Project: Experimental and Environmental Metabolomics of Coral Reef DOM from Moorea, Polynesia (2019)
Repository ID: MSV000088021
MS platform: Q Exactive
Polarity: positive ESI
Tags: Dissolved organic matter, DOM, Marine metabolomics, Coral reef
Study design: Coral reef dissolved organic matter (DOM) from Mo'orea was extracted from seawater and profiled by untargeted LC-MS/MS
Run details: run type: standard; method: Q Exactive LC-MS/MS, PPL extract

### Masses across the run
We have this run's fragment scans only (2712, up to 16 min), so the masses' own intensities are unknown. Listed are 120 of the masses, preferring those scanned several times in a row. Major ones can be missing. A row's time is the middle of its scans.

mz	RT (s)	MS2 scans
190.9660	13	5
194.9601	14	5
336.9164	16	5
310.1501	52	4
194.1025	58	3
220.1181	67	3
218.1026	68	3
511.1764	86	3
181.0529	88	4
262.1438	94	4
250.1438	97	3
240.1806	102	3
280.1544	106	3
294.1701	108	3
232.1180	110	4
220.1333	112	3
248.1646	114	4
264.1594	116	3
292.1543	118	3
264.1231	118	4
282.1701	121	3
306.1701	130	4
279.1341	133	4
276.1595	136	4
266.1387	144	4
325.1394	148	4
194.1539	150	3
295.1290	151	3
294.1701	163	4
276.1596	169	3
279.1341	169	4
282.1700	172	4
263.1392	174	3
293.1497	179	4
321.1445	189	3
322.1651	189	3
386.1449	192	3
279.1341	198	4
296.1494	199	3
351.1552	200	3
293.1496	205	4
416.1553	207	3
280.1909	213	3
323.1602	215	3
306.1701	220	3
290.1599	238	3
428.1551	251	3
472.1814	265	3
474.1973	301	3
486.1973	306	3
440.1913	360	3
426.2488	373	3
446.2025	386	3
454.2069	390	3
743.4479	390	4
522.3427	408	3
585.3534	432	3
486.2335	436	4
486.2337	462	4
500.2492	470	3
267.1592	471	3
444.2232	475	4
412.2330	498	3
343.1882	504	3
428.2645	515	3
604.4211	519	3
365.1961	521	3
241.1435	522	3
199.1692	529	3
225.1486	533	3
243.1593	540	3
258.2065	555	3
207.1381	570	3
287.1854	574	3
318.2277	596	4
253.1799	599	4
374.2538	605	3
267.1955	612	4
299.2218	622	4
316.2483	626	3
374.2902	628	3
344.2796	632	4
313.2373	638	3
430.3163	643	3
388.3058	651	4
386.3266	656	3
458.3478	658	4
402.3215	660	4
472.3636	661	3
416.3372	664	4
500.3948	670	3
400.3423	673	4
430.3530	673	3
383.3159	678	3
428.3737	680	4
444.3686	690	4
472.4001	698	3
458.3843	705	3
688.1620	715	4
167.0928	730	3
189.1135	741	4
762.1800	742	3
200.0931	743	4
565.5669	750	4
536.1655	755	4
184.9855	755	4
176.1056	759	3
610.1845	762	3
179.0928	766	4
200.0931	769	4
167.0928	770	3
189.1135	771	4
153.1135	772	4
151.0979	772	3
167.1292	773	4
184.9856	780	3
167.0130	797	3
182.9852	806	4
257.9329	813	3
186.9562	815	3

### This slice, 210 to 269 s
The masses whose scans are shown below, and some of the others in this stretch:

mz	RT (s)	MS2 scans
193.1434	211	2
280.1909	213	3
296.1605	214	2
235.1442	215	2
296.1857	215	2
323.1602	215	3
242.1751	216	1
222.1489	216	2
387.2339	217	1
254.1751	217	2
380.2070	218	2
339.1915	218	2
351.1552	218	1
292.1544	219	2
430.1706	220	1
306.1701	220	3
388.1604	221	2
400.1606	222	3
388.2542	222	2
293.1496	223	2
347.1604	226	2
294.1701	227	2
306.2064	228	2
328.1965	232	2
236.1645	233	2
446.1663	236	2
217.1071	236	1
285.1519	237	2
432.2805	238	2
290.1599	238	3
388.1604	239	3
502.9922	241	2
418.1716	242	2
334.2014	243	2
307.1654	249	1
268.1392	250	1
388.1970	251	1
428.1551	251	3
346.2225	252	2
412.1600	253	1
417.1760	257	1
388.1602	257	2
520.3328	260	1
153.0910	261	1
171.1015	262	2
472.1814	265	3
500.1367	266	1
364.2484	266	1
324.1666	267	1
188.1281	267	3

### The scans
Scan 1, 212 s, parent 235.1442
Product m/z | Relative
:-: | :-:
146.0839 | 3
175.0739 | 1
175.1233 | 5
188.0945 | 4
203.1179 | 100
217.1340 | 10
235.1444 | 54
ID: C13H19N2O2+; most likely C13H18N2O2 as [M+H]+. No structure assigned. (p = 0.74).
Peak assignments:
  235.1444 precursor
  217.1340 C13H17N2O+ (H2O lost)
  203.1179 C12H15N2O+ (CH4O lost)
  175.1233 C11H15N2+ (C2H4O2 lost)

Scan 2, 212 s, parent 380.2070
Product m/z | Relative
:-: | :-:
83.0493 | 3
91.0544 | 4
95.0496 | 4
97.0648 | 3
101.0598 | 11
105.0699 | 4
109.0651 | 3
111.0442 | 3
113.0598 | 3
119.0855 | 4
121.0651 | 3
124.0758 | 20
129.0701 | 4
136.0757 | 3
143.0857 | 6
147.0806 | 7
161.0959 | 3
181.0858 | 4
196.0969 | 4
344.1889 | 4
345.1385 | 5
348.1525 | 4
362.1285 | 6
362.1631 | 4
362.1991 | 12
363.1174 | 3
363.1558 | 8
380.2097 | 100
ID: By mass alone: 161.0959 C11H13O+, 143.0857 C11H11+, 136.0757 C8H10NO+, 129.0701 C10H9+, 124.0758 C7H10NO+, 121.0651 C8H9O+, 119.0855 C9H11+, 113.0598 C6H9O2+, 111.0442 C6H7O2+, 109.0651 C7H9O+, 105.0699 C8H9+, 101.0598 C5H9O2+, 97.0648 C6H9O+, 95.0496 C6H7O+, 91.0544 C7H7+, 83.0493 C5H7O+. Commonly read as 136.0757 (tyrosine immonium), 91.0544 (benzyl or tropylium), though other structures fit.

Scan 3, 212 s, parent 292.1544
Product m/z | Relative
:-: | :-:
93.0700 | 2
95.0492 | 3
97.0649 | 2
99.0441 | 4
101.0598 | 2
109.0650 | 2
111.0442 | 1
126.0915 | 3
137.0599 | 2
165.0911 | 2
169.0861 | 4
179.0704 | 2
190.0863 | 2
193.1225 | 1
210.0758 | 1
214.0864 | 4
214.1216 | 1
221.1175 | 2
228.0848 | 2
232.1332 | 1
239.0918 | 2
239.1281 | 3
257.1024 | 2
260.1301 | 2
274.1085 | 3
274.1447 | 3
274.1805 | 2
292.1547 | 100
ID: Composition C16H22NO4+; not identified further. (p = 0.99).
Peak assignments:
  292.1547 precursor
  274.1447 C16H20NO3+ (H2O lost)
  239.1281 C13H19O4+ (C3H3N lost)
  232.1332 C14H18NO2+ (C2H4O2 lost)
  221.1175 C13H17O3+ (C3H5NO lost)
  214.0864 C13H12NO2+
  210.0758 C10H12NO4+ (C6H10 lost)
  193.1225 C12H17O2+ (C4H5NO2 lost)
  190.0863 C11H12NO2+
  179.0704 C10H11O3+
  169.0861 C9H13O3+
  165.0911 C10H13O2+
  137.0599 C8H9O2+
  126.0915 C7H12NO+
  111.0442 C6H7O2+
  109.0650 C7H9O+
  101.0598 C5H9O2+
  99.0441 C5H7O2+
  97.0649 C6H9O+
  95.0492 C6H7O+
  93.0700 C7H9+

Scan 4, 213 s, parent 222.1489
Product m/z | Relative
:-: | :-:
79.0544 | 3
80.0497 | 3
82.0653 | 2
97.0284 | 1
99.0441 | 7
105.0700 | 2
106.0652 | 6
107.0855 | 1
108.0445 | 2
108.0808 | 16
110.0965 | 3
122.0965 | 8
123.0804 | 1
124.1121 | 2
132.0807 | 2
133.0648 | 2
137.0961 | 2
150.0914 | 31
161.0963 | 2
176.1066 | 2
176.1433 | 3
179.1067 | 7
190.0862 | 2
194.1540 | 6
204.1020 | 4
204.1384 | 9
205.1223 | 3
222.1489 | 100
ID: Composition C13H20NO2+; not identified further. (p = 1.00).
Peak assignments:
  222.1489 precursor
  205.1223 C13H17O2+ (NH3 lost)
  204.1384 C13H18NO+ (H2O lost)
  194.1540 C12H20NO+ (CO lost)
  179.1067 C11H15O2+ (C2H5N lost)
  176.1433 C12H18N+ (CH2O2 lost)
  176.1066 C11H14NO+ (C2H6O lost)
  161.0963 C11H13O+ (C2H7NO lost)
  150.0914 C9H12NO+ (C4H8O lost)
  137.0961 C9H13O+ (C4H7NO lost)
  133.0648 C9H9O+ (C4H11NO lost)
  132.0807 C9H10N+ (C4H10O2 lost)
  124.1121 C8H14N+ (C5H6O2 lost)
  123.0804 C8H11O+ (C5H9NO lost)
  122.0965 C8H12N+
  110.0965 C7H12N+
  108.0808 C7H10N+
  108.0445 C6H6NO+
  107.0855 C8H11+
  106.0652 C7H8N+
  105.0700 C8H9+
  99.0441 C5H7O2+
  97.0284 C5H5O2+
  82.0653 C5H8N+
  80.0497 C5H6N+
  79.0544 C6H7+

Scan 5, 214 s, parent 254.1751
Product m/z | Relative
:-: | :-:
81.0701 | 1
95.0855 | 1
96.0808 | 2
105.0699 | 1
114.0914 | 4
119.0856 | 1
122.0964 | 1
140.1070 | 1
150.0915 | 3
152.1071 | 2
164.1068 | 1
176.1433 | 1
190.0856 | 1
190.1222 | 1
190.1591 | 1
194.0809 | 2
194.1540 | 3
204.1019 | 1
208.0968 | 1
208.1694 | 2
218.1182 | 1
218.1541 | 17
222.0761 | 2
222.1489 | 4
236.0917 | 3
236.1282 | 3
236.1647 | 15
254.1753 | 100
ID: Composition C14H24NO3+; not identified further. (p = 0.99).
Peak assignments:
  254.1753 precursor
  236.1647 C14H22NO2+ (H2O lost)
  222.1489 C13H20NO2+ (CH4O lost)
  218.1541 C14H20NO+ (2 H2O lost)
  208.1694 C13H22NO+ (CH2O2 lost)
  194.1540 C12H20NO+ (C2H4O2 lost)
  190.1591 C13H20N+ (CH2O2 + H2O lost)
  190.1222 C12H16NO+
  176.1433 C12H18N+ (C2H6O3 lost)
  164.1068 C10H14NO+ (C4H10O2 lost)
  152.1071 C9H14NO+
  150.0915 C9H12NO+
  140.1070 C8H14NO+
  122.0964 C8H12N+
  119.0856 C9H11+
  114.0914 C6H12NO+
  105.0699 C8H9+
  96.0808 C6H10N+
  95.0855 C7H11+
  81.0701 C6H9+

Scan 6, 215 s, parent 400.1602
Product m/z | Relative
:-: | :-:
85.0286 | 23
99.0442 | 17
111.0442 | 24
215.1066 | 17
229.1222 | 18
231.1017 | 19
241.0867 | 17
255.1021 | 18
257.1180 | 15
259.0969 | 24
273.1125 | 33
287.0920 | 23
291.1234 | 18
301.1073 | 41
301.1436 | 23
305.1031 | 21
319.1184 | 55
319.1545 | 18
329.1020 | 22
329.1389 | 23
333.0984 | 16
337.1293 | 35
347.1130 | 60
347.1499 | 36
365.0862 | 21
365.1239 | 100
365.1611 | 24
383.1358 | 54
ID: C18H26NO9+; most likely C18H22O9 as [M+NH4]+. No structure assigned. (p = 0.95).
Peak assignments:
  365.1239 C18H21O8+ (H2O + NH3 lost)
  347.1130 C18H19O7+ (2 H2O + NH3 lost)
  337.1293 C17H21O7+ (CH5NO2 lost)
  329.1020 C18H17O6+
  319.1184 C17H19O6+
  305.1031 C16H17O6+
  301.1073 C17H17O5+
  291.1234 C16H19O5+
  287.0920 C16H15O5+
  273.1125 C16H17O4+
  259.0969 C15H15O4+
  257.1180 C16H17O3+
  255.1021 C16H15O3+
  241.0867 C15H13O3+
  231.1017 C14H15O3+
  229.1222 C15H17O2+
  215.1066 C14H15O2+
  111.0442 C6H7O2+
  99.0442 C5H7O2+
  85.0286 C4H5O2+

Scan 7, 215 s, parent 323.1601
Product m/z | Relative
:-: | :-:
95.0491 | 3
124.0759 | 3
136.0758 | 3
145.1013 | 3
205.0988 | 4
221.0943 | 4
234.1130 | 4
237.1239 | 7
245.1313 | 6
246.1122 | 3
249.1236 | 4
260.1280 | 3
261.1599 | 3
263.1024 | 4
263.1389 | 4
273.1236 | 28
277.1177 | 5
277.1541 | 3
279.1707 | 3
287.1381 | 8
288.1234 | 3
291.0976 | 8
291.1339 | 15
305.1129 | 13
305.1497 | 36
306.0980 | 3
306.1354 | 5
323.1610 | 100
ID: Tentative composition C16H23N2O5+. (p = 0.81).
Peak assignments:
  323.1610 precursor
  305.1497 C16H21N2O4+ (H2O lost)
  291.1339 C15H19N2O4+ (CH4O lost)
  288.1234 C16H18NO4+ (H2O + NH3 lost)
  279.1707 C15H23N2O3+ (CO2 lost)
  277.1541 C15H21N2O3+ (CH2O2 lost)
  277.1177 C14H17N2O4+ (C2H6O lost)
  273.1236 C15H17N2O3+
  263.1389 C14H19N2O3+ (C2H4O2 lost)
  263.1024 C13H15N2O4+ (C3H8O lost)
  261.1599 C15H21N2O2+ (CH2O3 lost)
  260.1280 C15H18NO3+ (CH5NO2 lost)
  249.1236 C13H17N2O3+ (C3H6O2 lost)
  246.1122 C14H16NO3+ (C2H7NO2 lost)
  237.1239 C12H17N2O3+ (C4H6O2 lost)
  234.1130 C13H16NO3+ (C3H7NO2 lost)
  145.1013 C11H13+
  136.0758 C8H10NO+
  124.0759 C7H10NO+
  95.0491 C6H7O+

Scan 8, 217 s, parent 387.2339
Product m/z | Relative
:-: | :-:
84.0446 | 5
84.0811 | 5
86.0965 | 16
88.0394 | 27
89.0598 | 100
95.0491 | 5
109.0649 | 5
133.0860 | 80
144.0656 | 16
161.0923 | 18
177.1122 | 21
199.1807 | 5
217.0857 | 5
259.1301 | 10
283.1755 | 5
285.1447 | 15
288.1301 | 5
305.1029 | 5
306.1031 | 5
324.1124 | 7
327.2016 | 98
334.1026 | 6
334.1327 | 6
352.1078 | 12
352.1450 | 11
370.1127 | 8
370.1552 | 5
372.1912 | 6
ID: C15H35N2O9+; most likely C15H31NO9 as [M+NH4]+. No structure assigned. (p = 0.80).
Possible structures for C15H31NO9 [M+NH4]+ (probability):
  NC(=O)OCCOCCOCCOCCOCCOCCOCCO (in silico), p=20%
  none of these, p=80%
Peak assignments:
  327.2016 C14H31O8+ (CH4N2O lost)
  288.1301 C9H22NO9+ (C6H13N lost)
  285.1447 C13H21N2O5+
  283.1755 C12H27O7+
  199.1807 C11H23N2O+
  177.1122 C8H17O4+
  161.0923 C6H13N2O3+
  144.0656 C6H10NO3+
  133.0860 C6H13O3+
  109.0649 C7H9O+
  95.0491 C6H7O+
  89.0598 C4H9O2+
  88.0394 C3H6NO2+
  86.0965 C5H12N+
  84.0811 C5H10N+
  84.0446 C4H6NO+

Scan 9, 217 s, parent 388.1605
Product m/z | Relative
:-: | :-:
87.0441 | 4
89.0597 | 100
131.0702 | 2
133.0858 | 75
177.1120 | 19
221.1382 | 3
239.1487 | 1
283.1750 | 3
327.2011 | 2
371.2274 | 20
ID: C17H26NO9+; most likely C17H22O9 as [M+NH4]+. No structure assigned. (p = 0.87).
Peak assignments:
  177.1120 C8H17O4+
  133.0858 C6H13O3+
  89.0597 C4H9O2+
  87.0441 C4H7O2+

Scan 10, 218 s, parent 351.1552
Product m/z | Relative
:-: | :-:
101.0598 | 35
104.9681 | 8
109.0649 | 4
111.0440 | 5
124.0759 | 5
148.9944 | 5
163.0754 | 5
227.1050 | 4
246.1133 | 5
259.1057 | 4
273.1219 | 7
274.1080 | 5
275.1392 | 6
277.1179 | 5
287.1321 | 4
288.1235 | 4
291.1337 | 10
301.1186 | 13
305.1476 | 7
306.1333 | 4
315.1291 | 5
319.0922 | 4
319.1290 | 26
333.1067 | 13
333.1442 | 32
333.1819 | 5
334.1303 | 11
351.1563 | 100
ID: Composition C17H23N2O6+; not identified further. (p = 0.97).
Peak assignments:
  351.1563 precursor
  333.1442 C17H21N2O5+ (H2O lost)
  319.1290 C16H19N2O5+ (CH4O lost)
  306.1333 C16H20NO5+ (CH3NO lost)
  301.1186 C16H17N2O4+
  291.1337 C15H19N2O4+ (C2H4O2 lost)
  288.1235 C16H18NO4+ (CH5NO2 lost)
  277.1179 C14H17N2O4+ (C3H6O2 lost)
  275.1392 C15H19N2O3+ (C2H4O3 lost)
  274.1080 C15H16NO4+ (C2H7NO2 lost)
  273.1219 C12H19NO6+•
  259.1057 C11H17NO6+•
  246.1133 C14H16NO3+
  163.0754 C10H11O2+
  124.0759 C7H10NO+
  111.0440 C6H7O2+
  109.0649 C7H9O+
  101.0598 C5H9O2+

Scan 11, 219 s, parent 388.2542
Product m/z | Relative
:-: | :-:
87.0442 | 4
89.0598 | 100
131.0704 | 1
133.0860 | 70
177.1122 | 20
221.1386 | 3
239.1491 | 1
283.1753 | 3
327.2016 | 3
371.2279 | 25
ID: Octaethylene glycol, OCCOCCOCCOCCOCCOCCOCCOCCO; C16H34O9, [M+NH4]+. No standard was run. (p = 0.91).
Possible structures for C16H34O9 [M+NH4]+ (probability):
  Octaethylene glycol, OCCOCCOCCOCCOCCOCCOCCOCCO, p=91%
  none of these, p=9%
Peak assignments:
  371.2279 C16H35O9+ (NH3 lost)
  177.1122 C8H17O4+
  133.0860 C6H13O3+
  89.0598 C4H9O2+
  87.0442 C4H7O2+

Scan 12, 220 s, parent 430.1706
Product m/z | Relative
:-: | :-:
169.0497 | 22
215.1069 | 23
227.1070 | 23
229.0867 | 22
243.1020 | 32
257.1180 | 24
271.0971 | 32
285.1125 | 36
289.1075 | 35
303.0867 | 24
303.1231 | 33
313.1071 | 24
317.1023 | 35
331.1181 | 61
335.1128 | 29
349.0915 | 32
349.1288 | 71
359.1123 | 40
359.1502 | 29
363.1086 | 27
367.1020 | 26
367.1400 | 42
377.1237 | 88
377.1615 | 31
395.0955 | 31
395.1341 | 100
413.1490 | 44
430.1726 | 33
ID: C19H28NO10+; most likely C19H24O10 as [M+NH4]+. No structure assigned. (p = 0.97).
Peak assignments:
  430.1726 precursor
  395.1341 C19H23O9+ (H2O + NH3 lost)
  377.1237 C19H21O8+ (2 H2O + NH3 lost)
  367.1400 C18H23O8+ (CH5NO2 lost)
  367.1020 C17H19O9+
  363.1086 C18H19O8+
  359.1123 C19H19O7+
  349.1288 C18H21O7+
  349.0915 C17H17O8+
  335.1128 C17H19O7+
  331.1181 C18H19O6+
  317.1023 C17H17O6+
  313.1071 C18H17O5+
  303.1231 C17H19O5+
  303.0867 C16H15O6+
  289.1075 C16H17O5+
  285.1125 C17H17O4+
  271.0971 C16H15O4+
  257.1180 C16H17O3+
  229.0867 C14H13O3+
  227.1070 C15H15O2+
  215.1069 C14H15O2+
  169.0497 C8H9O4+

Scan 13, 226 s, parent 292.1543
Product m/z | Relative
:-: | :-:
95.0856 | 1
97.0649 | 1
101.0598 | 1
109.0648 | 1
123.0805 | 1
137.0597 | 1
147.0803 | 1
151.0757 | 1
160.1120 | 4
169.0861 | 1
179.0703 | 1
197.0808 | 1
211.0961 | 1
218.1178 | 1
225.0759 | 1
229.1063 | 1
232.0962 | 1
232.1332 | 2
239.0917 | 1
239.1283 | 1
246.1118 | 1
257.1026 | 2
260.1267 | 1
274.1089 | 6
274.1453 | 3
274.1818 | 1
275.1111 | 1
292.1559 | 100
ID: Tentative composition C16H22NO4+. A better scan would help confirm this. (p = 0.83).
Peak assignments:
  292.1559 precursor
  246.1118 C14H16NO3+ (C2H6O lost)
  239.1283 C13H19O4+ (C3H3N lost)
  232.1332 C14H18NO2+ (C2H4O2 lost)
  232.0962 C13H14NO3+ (C3H8O lost)
  218.1178 C13H16NO2+ (C3H6O2 lost)
  211.0961 C11H15O4+ (C5H7N lost)
  197.0808 C10H13O4+ (C6H9N lost)
  179.0703 C10H11O3+
  169.0861 C9H13O3+
  160.1120 C11H14N+
  151.0757 C9H11O2+
  147.0803 C10H11O+
  137.0597 C8H9O2+
  123.0805 C8H11O+
  109.0648 C7H9O+
  101.0598 C5H9O2+
  97.0649 C6H9O+
  95.0856 C7H11+

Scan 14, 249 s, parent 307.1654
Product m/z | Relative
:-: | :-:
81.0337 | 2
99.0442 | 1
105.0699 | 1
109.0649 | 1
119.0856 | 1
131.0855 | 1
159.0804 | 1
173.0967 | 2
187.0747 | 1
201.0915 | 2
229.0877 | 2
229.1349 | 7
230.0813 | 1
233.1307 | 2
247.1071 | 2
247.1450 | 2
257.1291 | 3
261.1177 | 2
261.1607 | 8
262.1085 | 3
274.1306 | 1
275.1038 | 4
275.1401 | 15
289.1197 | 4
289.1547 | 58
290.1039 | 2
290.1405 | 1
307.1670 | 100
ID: C16H23N2O4+; most likely C16H22N2O4 as [M+H]+. No structure assigned. (p = 0.74).
Peak assignments:
  307.1670 precursor
  289.1547 C16H21N2O3+ (H2O lost)
  275.1401 C15H19N2O3+ (CH4O lost)
  262.1085 C14H16NO4+ (C2H7N lost)
  261.1607 C15H21N2O2+ (CH2O2 lost)
  257.1291 C15H17N2O2+

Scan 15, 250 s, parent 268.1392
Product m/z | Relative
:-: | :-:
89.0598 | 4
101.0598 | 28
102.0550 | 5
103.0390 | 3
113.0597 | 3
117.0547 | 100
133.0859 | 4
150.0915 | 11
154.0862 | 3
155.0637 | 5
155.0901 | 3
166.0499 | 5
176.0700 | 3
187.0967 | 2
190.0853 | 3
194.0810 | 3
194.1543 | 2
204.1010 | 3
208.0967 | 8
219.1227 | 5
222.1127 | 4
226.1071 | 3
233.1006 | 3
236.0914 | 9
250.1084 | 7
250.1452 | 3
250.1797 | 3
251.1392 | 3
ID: C10H22NO7+; most likely C10H18O7 as [M+NH4]+. No structure assigned. (p = 0.89).
Peak assignments:
  166.0499 C8H8NO3+
  150.0915 C9H12NO+
  133.0859 C6H13O3+
  117.0547 C5H9O3+
  101.0598 C5H9O2+

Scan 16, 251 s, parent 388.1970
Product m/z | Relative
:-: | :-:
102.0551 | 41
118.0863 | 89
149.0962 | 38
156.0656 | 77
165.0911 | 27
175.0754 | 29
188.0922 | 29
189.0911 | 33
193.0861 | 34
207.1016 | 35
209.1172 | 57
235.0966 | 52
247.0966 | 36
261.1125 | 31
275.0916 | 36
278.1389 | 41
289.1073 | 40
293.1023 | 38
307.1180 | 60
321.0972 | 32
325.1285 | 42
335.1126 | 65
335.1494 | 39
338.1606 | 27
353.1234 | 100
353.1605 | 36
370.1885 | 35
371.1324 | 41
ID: Tentative composition C18H30NO8+. (p = 0.66).
Peak assignments:
  353.1605 C18H25O7+ (H2O + NH3 lost)
  338.1606 C17H24NO6+
  335.1494 C18H23O6+ (2 H2O + NH3 lost)
  325.1285 C16H21O7+
  307.1180 C16H19O6+
  293.1023 C15H17O6+
  289.1073 C16H17O5+
  278.1389 C15H20NO4+
  275.0916 C15H15O5+
  261.1125 C15H17O4+
  209.1172 C12H17O3+
  207.1016 C12H15O3+
  193.0861 C11H13O3+
  189.0911 C12H13O2+
  188.0922 C8H14NO4+
  175.0754 C11H11O2+
  165.0911 C10H13O2+
  156.0656 C7H10NO3+
  149.0962 C10H13O+
  118.0863 C5H12NO2+
  102.0551 C4H8NO2+

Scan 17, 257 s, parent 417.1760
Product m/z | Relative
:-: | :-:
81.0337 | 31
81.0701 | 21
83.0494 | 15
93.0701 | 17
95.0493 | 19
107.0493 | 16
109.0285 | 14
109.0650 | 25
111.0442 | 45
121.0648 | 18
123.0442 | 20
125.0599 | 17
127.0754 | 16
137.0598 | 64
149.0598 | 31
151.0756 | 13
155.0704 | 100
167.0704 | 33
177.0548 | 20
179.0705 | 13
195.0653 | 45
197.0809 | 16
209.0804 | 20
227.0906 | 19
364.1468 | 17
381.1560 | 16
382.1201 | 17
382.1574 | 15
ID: Neutral losses: 2 H2O to 381.1560, C12H20O10 to 93.0701. By mass alone: 167.0704 C9H11O3+, 155.0704 C8H11O3+, 151.0756 C9H11O2+, 137.0598 C8H9O2+, 127.0754 C7H11O2+, 125.0599 C7H9O2+, 123.0442 C7H7O2+, 121.0648 C8H9O+, 111.0442 C6H7O2+, 109.0650 C7H9O+, 109.0285 C6H5O2+, 107.0493 C7H7O+, 95.0493 C6H7O+, 93.0701 C7H9+, 83.0494 C5H7O+, 81.0701 C6H9+, 81.0337 C5H5O+.

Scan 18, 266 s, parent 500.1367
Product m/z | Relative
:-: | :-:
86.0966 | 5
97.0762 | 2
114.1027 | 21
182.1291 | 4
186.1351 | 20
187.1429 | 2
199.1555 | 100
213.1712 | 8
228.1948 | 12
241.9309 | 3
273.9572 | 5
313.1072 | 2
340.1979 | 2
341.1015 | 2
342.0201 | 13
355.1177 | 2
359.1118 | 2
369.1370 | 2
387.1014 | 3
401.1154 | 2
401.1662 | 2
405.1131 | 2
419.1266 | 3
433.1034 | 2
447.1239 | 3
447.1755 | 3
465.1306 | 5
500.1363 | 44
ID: By mass alone: 114.1027 C5H12N3+, 86.0966 C5H12N+.

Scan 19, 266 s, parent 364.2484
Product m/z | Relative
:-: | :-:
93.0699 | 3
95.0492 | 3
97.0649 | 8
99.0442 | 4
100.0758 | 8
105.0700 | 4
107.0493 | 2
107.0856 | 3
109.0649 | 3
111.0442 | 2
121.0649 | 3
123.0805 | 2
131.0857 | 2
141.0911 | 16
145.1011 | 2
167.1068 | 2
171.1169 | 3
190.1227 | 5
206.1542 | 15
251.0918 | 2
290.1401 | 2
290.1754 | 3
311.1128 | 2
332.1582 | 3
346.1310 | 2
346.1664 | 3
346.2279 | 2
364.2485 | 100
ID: C21H34NO4+; most likely C21H33NO4 as [M+H]+. No structure assigned. (p = 0.76).
Peak assignments:
  364.2485 precursor
  290.1754 C17H24NO3+ (C4H10O lost)
  206.1542 C13H20NO+
  190.1227 C12H16NO+
  171.1169 C13H15+
  167.1068 C10H15O2+
  145.1011 C11H13+
  141.0911 C8H13O2+
  131.0857 C10H11+
  123.0805 C8H11O+
  121.0649 C8H9O+
  111.0442 C6H7O2+
  109.0649 C7H9O+
  107.0856 C8H11+
  107.0493 C7H7O+
  105.0700 C8H9+
  100.0758 C5H10NO+
  99.0442 C5H7O2+
  97.0649 C6H9O+
  95.0492 C6H7O+
  93.0699 C7H9+

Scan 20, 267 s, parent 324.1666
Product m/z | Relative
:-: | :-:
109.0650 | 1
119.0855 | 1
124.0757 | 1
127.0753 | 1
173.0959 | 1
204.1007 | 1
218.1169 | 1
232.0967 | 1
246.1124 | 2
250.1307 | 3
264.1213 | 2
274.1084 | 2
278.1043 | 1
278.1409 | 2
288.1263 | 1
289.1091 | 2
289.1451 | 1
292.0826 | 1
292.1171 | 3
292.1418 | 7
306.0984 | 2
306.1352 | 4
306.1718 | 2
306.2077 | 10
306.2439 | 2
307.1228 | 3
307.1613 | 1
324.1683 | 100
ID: By mass alone: 127.0753 C7H11O2+, 124.0757 C7H10NO+, 119.0855 C9H11+, 109.0650 C7H9O+.

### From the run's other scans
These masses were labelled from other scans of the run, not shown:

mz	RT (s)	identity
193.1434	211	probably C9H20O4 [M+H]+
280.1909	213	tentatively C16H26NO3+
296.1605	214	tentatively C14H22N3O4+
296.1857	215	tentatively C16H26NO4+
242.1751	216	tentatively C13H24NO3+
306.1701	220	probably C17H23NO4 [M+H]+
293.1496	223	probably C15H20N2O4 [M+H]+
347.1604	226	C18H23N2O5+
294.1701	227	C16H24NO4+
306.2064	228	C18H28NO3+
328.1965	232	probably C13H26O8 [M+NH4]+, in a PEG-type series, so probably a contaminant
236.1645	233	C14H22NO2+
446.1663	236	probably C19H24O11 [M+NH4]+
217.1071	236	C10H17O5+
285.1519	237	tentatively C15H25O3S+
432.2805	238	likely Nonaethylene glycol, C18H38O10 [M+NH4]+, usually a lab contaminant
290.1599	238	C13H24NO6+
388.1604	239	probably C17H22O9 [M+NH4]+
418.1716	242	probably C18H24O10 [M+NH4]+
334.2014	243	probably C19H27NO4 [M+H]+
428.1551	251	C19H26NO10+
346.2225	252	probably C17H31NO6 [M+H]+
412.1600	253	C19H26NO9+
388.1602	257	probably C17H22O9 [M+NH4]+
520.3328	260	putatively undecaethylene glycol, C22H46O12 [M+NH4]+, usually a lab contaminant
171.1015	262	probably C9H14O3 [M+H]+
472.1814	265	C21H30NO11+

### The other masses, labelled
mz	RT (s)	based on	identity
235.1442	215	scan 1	probably C13H18N2O2 [M+H]+
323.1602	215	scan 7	tentatively C16H23N2O5+
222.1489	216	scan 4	C13H20NO2+
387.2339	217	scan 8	probably C15H31NO9 [M+NH4]+
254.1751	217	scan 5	C14H24NO3+
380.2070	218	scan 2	unassigned
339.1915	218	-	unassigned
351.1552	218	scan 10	C17H23N2O6+
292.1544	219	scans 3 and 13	C16H22NO4+
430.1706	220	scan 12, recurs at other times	probably C19H24O10 [M+NH4]+ (perhaps background, or a peak's tail)
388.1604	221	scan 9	probably C17H22O9 [M+NH4]+
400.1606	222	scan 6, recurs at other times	probably C18H22O9 [M+NH4]+ (perhaps background, or a peak's tail)
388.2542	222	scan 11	Octaethylene glycol, C16H34O9 [M+NH4]+, usually a lab contaminant
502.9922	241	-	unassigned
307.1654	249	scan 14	probably C16H22N2O4 [M+H]+
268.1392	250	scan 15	probably C10H18O7 [M+NH4]+
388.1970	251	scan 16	tentatively C18H30NO8+
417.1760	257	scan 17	unassigned
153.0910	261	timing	probably [M+H-H2O]+ of the molecule that gives 171.1015 (C9H14O3)
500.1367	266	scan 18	unassigned
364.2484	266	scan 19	probably C21H33NO4 [M+H]+
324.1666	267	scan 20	unassigned
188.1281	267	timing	probably [M+NH4]+ of the molecule that gives 171.1015 (C9H14O3)

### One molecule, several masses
- At 262 s, 3 masses probably come from one molecule, C9H14O3: 171.1015 [M+H]+, 188.1281 [M+NH4]+ and 153.0910 [M+H-H2O]+.